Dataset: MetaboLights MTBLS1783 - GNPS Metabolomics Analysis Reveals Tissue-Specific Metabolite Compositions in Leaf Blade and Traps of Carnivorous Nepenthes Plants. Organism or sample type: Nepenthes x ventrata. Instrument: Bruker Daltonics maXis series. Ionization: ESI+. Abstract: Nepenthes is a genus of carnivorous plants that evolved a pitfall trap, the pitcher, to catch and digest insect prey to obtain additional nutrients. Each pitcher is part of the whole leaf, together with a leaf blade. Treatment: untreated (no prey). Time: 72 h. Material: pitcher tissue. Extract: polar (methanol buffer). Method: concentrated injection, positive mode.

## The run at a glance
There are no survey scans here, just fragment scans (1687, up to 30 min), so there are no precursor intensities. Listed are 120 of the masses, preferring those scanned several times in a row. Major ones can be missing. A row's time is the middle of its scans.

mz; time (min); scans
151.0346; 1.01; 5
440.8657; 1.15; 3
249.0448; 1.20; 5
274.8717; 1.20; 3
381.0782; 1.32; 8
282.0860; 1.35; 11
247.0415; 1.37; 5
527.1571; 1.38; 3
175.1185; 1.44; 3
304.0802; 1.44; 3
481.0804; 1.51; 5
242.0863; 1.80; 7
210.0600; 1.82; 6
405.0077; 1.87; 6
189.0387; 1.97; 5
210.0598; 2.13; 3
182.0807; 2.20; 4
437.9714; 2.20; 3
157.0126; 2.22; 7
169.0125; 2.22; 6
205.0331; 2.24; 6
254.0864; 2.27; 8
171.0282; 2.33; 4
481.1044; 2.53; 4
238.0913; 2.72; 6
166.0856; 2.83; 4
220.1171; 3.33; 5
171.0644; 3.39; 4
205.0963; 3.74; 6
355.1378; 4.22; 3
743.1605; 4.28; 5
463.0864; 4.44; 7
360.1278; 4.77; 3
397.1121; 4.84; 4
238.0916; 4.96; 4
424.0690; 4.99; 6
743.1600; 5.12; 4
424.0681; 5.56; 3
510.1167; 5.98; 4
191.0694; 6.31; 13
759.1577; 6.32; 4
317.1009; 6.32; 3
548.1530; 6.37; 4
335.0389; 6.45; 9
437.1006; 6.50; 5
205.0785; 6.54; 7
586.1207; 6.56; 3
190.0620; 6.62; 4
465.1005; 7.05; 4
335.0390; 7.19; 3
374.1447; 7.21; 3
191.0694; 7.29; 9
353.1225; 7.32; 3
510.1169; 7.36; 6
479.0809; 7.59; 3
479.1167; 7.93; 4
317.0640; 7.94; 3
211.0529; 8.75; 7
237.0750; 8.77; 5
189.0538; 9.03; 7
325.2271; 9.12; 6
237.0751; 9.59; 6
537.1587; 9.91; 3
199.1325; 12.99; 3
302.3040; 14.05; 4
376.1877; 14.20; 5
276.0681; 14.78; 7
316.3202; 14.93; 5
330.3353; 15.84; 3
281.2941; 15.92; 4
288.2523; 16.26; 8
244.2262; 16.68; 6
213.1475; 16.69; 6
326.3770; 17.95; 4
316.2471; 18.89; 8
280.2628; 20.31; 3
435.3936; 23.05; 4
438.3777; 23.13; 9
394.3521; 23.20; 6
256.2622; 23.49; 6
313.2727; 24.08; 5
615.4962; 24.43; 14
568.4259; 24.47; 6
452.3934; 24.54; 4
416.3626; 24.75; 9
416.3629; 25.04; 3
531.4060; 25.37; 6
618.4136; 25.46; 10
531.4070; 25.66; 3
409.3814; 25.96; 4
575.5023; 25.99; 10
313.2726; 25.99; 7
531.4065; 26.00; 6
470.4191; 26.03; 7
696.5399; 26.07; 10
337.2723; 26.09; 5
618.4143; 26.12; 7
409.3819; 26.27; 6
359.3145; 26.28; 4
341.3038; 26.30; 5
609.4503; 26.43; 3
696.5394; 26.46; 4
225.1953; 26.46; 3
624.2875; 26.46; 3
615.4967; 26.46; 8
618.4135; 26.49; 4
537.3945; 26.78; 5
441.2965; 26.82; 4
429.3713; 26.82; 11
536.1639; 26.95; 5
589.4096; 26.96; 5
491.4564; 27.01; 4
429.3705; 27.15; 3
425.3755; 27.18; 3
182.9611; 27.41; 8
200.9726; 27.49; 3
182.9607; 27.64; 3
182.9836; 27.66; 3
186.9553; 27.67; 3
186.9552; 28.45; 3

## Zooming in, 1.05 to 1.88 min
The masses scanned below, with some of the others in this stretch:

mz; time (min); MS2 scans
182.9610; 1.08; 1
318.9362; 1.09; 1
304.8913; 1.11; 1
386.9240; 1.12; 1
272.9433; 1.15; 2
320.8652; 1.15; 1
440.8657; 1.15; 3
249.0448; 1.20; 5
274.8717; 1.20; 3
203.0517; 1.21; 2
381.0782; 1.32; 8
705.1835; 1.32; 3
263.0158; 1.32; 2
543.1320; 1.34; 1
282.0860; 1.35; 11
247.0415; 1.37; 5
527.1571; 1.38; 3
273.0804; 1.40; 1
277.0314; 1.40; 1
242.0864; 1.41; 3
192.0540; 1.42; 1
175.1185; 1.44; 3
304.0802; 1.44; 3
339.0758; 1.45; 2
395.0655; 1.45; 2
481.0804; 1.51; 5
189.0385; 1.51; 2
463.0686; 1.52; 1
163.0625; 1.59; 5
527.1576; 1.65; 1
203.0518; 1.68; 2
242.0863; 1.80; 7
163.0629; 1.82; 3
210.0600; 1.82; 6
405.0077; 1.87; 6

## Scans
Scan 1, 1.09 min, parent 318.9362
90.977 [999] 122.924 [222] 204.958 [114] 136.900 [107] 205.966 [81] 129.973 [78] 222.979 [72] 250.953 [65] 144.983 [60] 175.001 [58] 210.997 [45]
Reads as inorganic or metal-containing ion. A better scan would help confirm this. Estimated probability 0.75.

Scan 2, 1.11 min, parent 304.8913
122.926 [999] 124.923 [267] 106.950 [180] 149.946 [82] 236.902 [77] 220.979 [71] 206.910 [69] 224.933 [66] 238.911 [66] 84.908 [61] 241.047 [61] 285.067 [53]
Reads as inorganic or metal-containing ion. Estimated probability 0.80.

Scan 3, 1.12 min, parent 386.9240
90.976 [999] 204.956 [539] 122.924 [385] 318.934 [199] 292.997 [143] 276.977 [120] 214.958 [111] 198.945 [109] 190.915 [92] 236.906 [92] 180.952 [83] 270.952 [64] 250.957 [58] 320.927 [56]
Reads as inorganic or metal-containing ion. Estimated probability 0.80.

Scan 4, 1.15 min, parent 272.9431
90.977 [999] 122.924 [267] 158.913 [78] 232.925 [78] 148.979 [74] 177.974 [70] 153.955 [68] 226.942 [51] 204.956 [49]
Reads as inorganic or metal-containing ion. Estimated probability 0.80.

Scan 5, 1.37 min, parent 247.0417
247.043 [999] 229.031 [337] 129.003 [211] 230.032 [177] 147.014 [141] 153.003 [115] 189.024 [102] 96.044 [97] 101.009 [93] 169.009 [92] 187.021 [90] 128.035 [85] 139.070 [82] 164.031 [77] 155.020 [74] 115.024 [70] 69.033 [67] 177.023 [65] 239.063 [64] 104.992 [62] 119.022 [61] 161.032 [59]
Ion formula probably C7H12NaO8+.

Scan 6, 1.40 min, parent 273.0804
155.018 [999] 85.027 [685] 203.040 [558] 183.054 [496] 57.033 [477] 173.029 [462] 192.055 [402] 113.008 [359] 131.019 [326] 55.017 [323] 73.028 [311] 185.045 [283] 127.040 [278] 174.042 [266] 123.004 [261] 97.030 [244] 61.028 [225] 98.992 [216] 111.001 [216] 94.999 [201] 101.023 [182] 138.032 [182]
Ion formula probably C8H17O10+.

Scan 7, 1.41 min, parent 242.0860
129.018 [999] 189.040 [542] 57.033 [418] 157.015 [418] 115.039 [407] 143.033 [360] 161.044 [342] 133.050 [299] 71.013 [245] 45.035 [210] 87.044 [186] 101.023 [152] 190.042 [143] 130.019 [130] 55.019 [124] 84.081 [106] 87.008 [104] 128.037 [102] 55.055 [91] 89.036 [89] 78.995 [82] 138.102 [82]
C7H16NO8+; most likely C7H12O8 as [M+NH4]+. No structure assigned. Estimated probability 0.97.
Peak assignments:
  m/z 189.040 C7H9O6+ (2 H2O + NH3 lost)
  m/z 161.044 C6H9O5+
  m/z 143.033 C6H7O4+
  m/z 133.050 C5H9O4+
  m/z 129.018 C5H5O4+
  m/z 115.039 C5H7O3+
  m/z 101.023 C4H5O3+
  m/z 87.044 C4H7O2+
  m/z 87.008 C3H3O3+
  m/z 71.013 C3H3O2+
  m/z 57.033 C3H5O+
  m/z 55.055 C4H7+
  m/z 45.035 C2H5O+

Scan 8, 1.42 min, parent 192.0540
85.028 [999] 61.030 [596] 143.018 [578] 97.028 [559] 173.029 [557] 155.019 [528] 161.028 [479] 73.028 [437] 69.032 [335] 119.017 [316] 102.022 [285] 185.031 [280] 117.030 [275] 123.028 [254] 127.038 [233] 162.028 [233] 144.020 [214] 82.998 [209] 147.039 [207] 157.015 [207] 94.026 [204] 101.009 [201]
Fragments with one fitting formula: 85.028 C4H5O2+, 73.028 C3H5O2+.

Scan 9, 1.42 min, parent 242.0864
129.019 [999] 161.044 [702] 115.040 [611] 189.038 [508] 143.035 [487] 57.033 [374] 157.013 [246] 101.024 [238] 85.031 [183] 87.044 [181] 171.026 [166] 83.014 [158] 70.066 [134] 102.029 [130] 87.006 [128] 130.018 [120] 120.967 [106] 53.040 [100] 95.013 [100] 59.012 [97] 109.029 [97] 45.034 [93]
C7H16NO8+; most likely C7H12O8 as [M+NH4]+. No structure assigned. Estimated probability 0.94.
Peak assignments:
  m/z 189.038 C7H9O6+ (2 H2O + NH3 lost)
  m/z 161.044 C6H9O5+
  m/z 157.013 C6H5O5+
  m/z 143.035 C6H7O4+
  m/z 129.019 C5H5O4+
  m/z 115.040 C5H7O3+
  m/z 109.029 C6H5O2+
  m/z 95.013 C5H3O2+
  m/z 87.044 C4H7O2+
  m/z 59.012 C2H3O2+
  m/z 57.033 C3H5O+
  m/z 45.034 C2H5O+

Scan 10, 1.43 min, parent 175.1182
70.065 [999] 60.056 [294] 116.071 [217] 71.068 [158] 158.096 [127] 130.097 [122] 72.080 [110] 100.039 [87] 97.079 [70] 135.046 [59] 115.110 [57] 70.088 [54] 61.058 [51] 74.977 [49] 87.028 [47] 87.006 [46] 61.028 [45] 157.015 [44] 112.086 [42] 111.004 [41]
Tentative: Arginine (C6H14N4O2, [M+H]+), N=C(N)NCCCC(N)C(=O)O, or a close isomer. (Organic acids and derivatives > Carboxylic acids and derivatives).
Peak assignments:
  m/z 130.097 C5H12N3O+ (CH3NO lost)
  m/z 116.071 C5H10NO2+ (CH5N3 lost)
  m/z 112.086 C5H10N3+ (CH5NO2 lost)
  m/z 72.080 C4H10N+
  m/z 70.065 C4H8N+

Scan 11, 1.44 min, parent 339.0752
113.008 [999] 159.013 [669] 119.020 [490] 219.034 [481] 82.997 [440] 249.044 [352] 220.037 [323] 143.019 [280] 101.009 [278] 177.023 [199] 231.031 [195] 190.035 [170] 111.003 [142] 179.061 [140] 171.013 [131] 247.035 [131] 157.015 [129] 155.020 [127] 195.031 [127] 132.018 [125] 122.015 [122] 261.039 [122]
Losses from the precursor: C6H10O5 to 177.023, C6H12O6 to 159.013.

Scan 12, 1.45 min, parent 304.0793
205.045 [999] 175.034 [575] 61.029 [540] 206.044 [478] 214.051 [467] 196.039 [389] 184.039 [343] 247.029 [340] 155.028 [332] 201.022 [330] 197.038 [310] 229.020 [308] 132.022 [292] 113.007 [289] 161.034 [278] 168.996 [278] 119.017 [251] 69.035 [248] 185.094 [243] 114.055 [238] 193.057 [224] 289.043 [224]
Ion formula probably C15H14NO6+. A better scan would help confirm this. Much of the strong signal is not assigned to this ion.

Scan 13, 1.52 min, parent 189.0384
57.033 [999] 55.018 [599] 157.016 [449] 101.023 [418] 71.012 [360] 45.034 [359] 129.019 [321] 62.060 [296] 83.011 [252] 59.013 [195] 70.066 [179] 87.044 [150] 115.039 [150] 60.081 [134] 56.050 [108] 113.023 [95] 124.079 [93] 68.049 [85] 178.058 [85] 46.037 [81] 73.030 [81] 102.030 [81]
Losses from the precursor: C2H4O2 to 129.019, C2H2O3 to 115.039. Fragments with one fitting formula: 115.039 C5H7O3+, 113.023 C5H5O3+, 101.023 C4H5O3+, 87.044 C4H7O2+, 71.012 C3H3O2+, 68.049 C4H6N+, 59.013 C2H3O2+, 57.033 C3H5O+, 55.018 C3H3O+, 45.034 C2H5O+.

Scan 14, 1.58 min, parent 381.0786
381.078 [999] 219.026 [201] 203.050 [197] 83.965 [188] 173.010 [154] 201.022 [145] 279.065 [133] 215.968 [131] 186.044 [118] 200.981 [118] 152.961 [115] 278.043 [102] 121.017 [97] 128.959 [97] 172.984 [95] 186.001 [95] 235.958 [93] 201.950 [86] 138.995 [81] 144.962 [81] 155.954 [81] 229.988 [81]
Ion formula probably C15H18NaO10+. A better scan would help confirm this.

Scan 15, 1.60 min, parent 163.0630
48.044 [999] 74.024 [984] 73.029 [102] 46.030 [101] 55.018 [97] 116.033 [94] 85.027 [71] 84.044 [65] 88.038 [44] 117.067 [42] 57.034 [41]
Fragments with one fitting formula: 84.044 C4H6NO+, 55.018 C3H3O+.

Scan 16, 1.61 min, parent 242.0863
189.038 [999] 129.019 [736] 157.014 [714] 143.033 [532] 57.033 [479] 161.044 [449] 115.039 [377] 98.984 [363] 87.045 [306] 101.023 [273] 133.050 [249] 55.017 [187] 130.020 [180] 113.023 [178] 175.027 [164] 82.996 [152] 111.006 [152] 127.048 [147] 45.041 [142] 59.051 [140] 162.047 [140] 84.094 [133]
C7H16NO8+; most likely C7H12O8 as [M+NH4]+. No structure assigned. Estimated probability 0.94.
Peak assignments:
  m/z 189.038 C7H9O6+ (2 H2O + NH3 lost)
  m/z 161.044 C6H9O5+
  m/z 157.014 C6H5O5+
  m/z 143.033 C6H7O4+
  m/z 133.050 C5H9O4+
  m/z 129.019 C5H5O4+
  m/z 115.039 C5H7O3+
  m/z 113.023 C5H5O3+
  m/z 111.006 C5H3O3+
  m/z 101.023 C4H5O3+
  m/z 87.045 C4H7O2+
  m/z 57.033 C3H5O+
  m/z 55.017 C3H3O+

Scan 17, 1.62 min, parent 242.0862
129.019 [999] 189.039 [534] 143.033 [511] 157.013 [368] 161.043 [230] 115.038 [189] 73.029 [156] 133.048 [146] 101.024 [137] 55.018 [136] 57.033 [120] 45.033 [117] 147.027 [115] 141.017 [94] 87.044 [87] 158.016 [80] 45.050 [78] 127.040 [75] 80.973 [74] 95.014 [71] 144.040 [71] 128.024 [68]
C7H16NO8+; most likely C7H12O8 as [M+NH4]+. No structure assigned. Estimated probability 0.97.
Peak assignments:
  m/z 189.039 C7H9O6+ (2 H2O + NH3 lost)
  m/z 161.043 C6H9O5+
  m/z 157.013 C6H5O5+
  m/z 143.033 C6H7O4+
  m/z 141.017 C6H5O4+
  m/z 133.048 C5H9O4+
  m/z 129.019 C5H5O4+
  m/z 127.040 C6H7O3+
  m/z 115.038 C5H7O3+
  m/z 101.024 C4H5O3+
  m/z 95.014 C5H3O2+
  m/z 87.044 C4H7O2+
  m/z 73.029 C3H5O2+
  m/z 57.033 C3H5O+
  m/z 55.018 C3H3O+
  m/z 45.033 C2H5O+

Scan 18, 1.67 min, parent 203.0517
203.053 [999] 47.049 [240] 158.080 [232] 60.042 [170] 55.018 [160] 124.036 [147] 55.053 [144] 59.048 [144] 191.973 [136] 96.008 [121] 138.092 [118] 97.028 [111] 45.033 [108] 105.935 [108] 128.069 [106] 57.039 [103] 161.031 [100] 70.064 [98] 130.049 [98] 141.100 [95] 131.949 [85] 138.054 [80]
Fragments with one fitting formula: 59.048 C3H7O+, 47.049 C2H7O+, 45.033 C2H5O+.

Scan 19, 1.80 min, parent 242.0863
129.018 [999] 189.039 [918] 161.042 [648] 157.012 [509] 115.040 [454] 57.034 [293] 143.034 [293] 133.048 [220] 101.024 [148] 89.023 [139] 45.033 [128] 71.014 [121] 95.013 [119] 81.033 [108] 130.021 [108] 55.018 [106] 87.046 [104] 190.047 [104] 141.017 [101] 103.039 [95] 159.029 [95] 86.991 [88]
C7H16NO8+; most likely C7H12O8 as [M+NH4]+. No structure assigned. Estimated probability 0.95.
Peak assignments:
  m/z 189.039 C7H9O6+ (2 H2O + NH3 lost)
  m/z 159.029 C6H7O5+
  m/z 157.012 C6H5O5+
  m/z 143.034 C6H7O4+
  m/z 141.017 C6H5O4+
  m/z 133.048 C5H9O4+
  m/z 129.018 C5H5O4+
  m/z 115.040 C5H7O3+
  m/z 103.039 C4H7O3+
  m/z 95.013 C5H3O2+
  m/z 89.023 C3H5O3+
  m/z 81.033 C5H5O+
  m/z 57.034 C3H5O+
  m/z 55.018 C3H3O+
  m/z 45.033 C2H5O+

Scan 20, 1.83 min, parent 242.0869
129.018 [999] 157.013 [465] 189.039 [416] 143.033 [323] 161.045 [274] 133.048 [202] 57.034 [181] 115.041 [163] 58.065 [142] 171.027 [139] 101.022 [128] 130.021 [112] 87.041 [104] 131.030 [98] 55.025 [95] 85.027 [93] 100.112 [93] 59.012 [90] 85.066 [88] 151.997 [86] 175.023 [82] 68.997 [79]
C7H16NO8+; most likely C7H12O8 as [M+NH4]+. No structure assigned. Estimated probability 0.94.
Peak assignments:
  m/z 189.039 C7H9O6+ (2 H2O + NH3 lost)
  m/z 175.023 C6H7O6+
  m/z 161.045 C6H9O5+
  m/z 157.013 C6H5O5+
  m/z 143.033 C6H7O4+
  m/z 133.048 C5H9O4+
  m/z 129.018 C5H5O4+
  m/z 85.066 C5H9O+
  m/z 85.027 C4H5O2+
  m/z 68.997 C3HO2+
  m/z 59.012 C2H3O2+
  m/z 57.034 C3H5O+

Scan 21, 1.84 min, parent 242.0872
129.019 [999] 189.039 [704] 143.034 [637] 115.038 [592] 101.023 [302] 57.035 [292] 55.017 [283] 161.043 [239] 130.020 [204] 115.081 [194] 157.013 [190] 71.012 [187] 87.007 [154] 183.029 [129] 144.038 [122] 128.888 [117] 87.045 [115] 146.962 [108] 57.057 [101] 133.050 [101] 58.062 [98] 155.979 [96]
C7H16NO8+; most likely C7H12O8 as [M+NH4]+. No structure assigned. Estimated probability 0.96.
Peak assignments:
  m/z 189.039 C7H9O6+ (2 H2O + NH3 lost)
  m/z 157.013 C6H5O5+
  m/z 143.034 C6H7O4+
  m/z 133.050 C5H9O4+
  m/z 129.019 C5H5O4+
  m/z 115.038 C5H7O3+
  m/z 101.023 C4H5O3+
  m/z 87.045 C4H7O2+
  m/z 87.007 C3H3O3+
  m/z 71.012 C3H3O2+
  m/z 57.035 C3H5O+
  m/z 55.017 C3H3O+

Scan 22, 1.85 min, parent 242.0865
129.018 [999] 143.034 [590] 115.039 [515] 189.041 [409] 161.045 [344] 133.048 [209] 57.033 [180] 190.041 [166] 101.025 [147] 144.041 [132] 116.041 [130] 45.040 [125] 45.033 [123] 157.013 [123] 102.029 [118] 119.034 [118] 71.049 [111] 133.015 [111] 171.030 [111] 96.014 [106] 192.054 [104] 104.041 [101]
C7H16NO8+; most likely C7H12O8 as [M+NH4]+. No structure assigned. Estimated probability 0.95.
Peak assignments:
  m/z 161.045 C6H9O5+
  m/z 157.013 C6H5O5+
  m/z 143.034 C6H7O4+
  m/z 133.048 C5H9O4+
  m/z 129.018 C5H5O4+
  m/z 119.034 C4H7O4+
  m/z 115.039 C5H7O3+
  m/z 71.049 C4H7O+
  m/z 57.033 C3H5O+
  m/z 45.033 C2H5O+

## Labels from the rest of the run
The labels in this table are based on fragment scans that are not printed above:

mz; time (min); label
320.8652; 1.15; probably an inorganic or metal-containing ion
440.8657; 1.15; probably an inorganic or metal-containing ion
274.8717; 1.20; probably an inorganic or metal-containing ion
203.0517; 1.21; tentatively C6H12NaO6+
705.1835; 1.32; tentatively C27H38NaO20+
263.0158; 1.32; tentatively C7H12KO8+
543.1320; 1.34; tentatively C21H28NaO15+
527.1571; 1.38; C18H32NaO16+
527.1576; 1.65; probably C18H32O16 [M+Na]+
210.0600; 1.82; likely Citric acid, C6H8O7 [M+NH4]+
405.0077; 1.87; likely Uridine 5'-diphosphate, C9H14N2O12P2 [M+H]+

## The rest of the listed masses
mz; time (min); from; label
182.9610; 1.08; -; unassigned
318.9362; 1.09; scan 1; probably an inorganic or metal-containing ion
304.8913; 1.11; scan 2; probably an inorganic or metal-containing ion
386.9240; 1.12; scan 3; probably an inorganic or metal-containing ion
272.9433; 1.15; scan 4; probably an inorganic or metal-containing ion
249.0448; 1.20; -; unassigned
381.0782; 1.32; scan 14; tentatively C15H18NaO10+
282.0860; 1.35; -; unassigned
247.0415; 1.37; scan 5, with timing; probably [M+Na]+ of the molecule that gives 242.0864 (C7H12O8)
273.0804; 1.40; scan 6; tentatively C8H17O10+
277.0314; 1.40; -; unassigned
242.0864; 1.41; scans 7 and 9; probably C7H12O8 [M+NH4]+
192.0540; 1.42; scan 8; unassigned
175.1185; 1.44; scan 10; tentatively Arginine or an isomer, C6H14N4O2 [M+H]+
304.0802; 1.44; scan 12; tentatively C15H14NO6+ (the spectrum may be mixed)
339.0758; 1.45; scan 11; unassigned
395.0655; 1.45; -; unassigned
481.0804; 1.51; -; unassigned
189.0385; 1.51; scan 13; unassigned
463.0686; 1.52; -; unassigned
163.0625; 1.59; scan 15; unassigned
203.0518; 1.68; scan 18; unassigned
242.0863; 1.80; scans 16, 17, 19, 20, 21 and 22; probably C7H12O8 [M+NH4]+
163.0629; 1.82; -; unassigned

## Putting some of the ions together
- At 1.41 min, 2 masses probably come from one molecule, C7H12O8: 242.0864 [M+NH4]+ and 247.0415 [M+Na]+.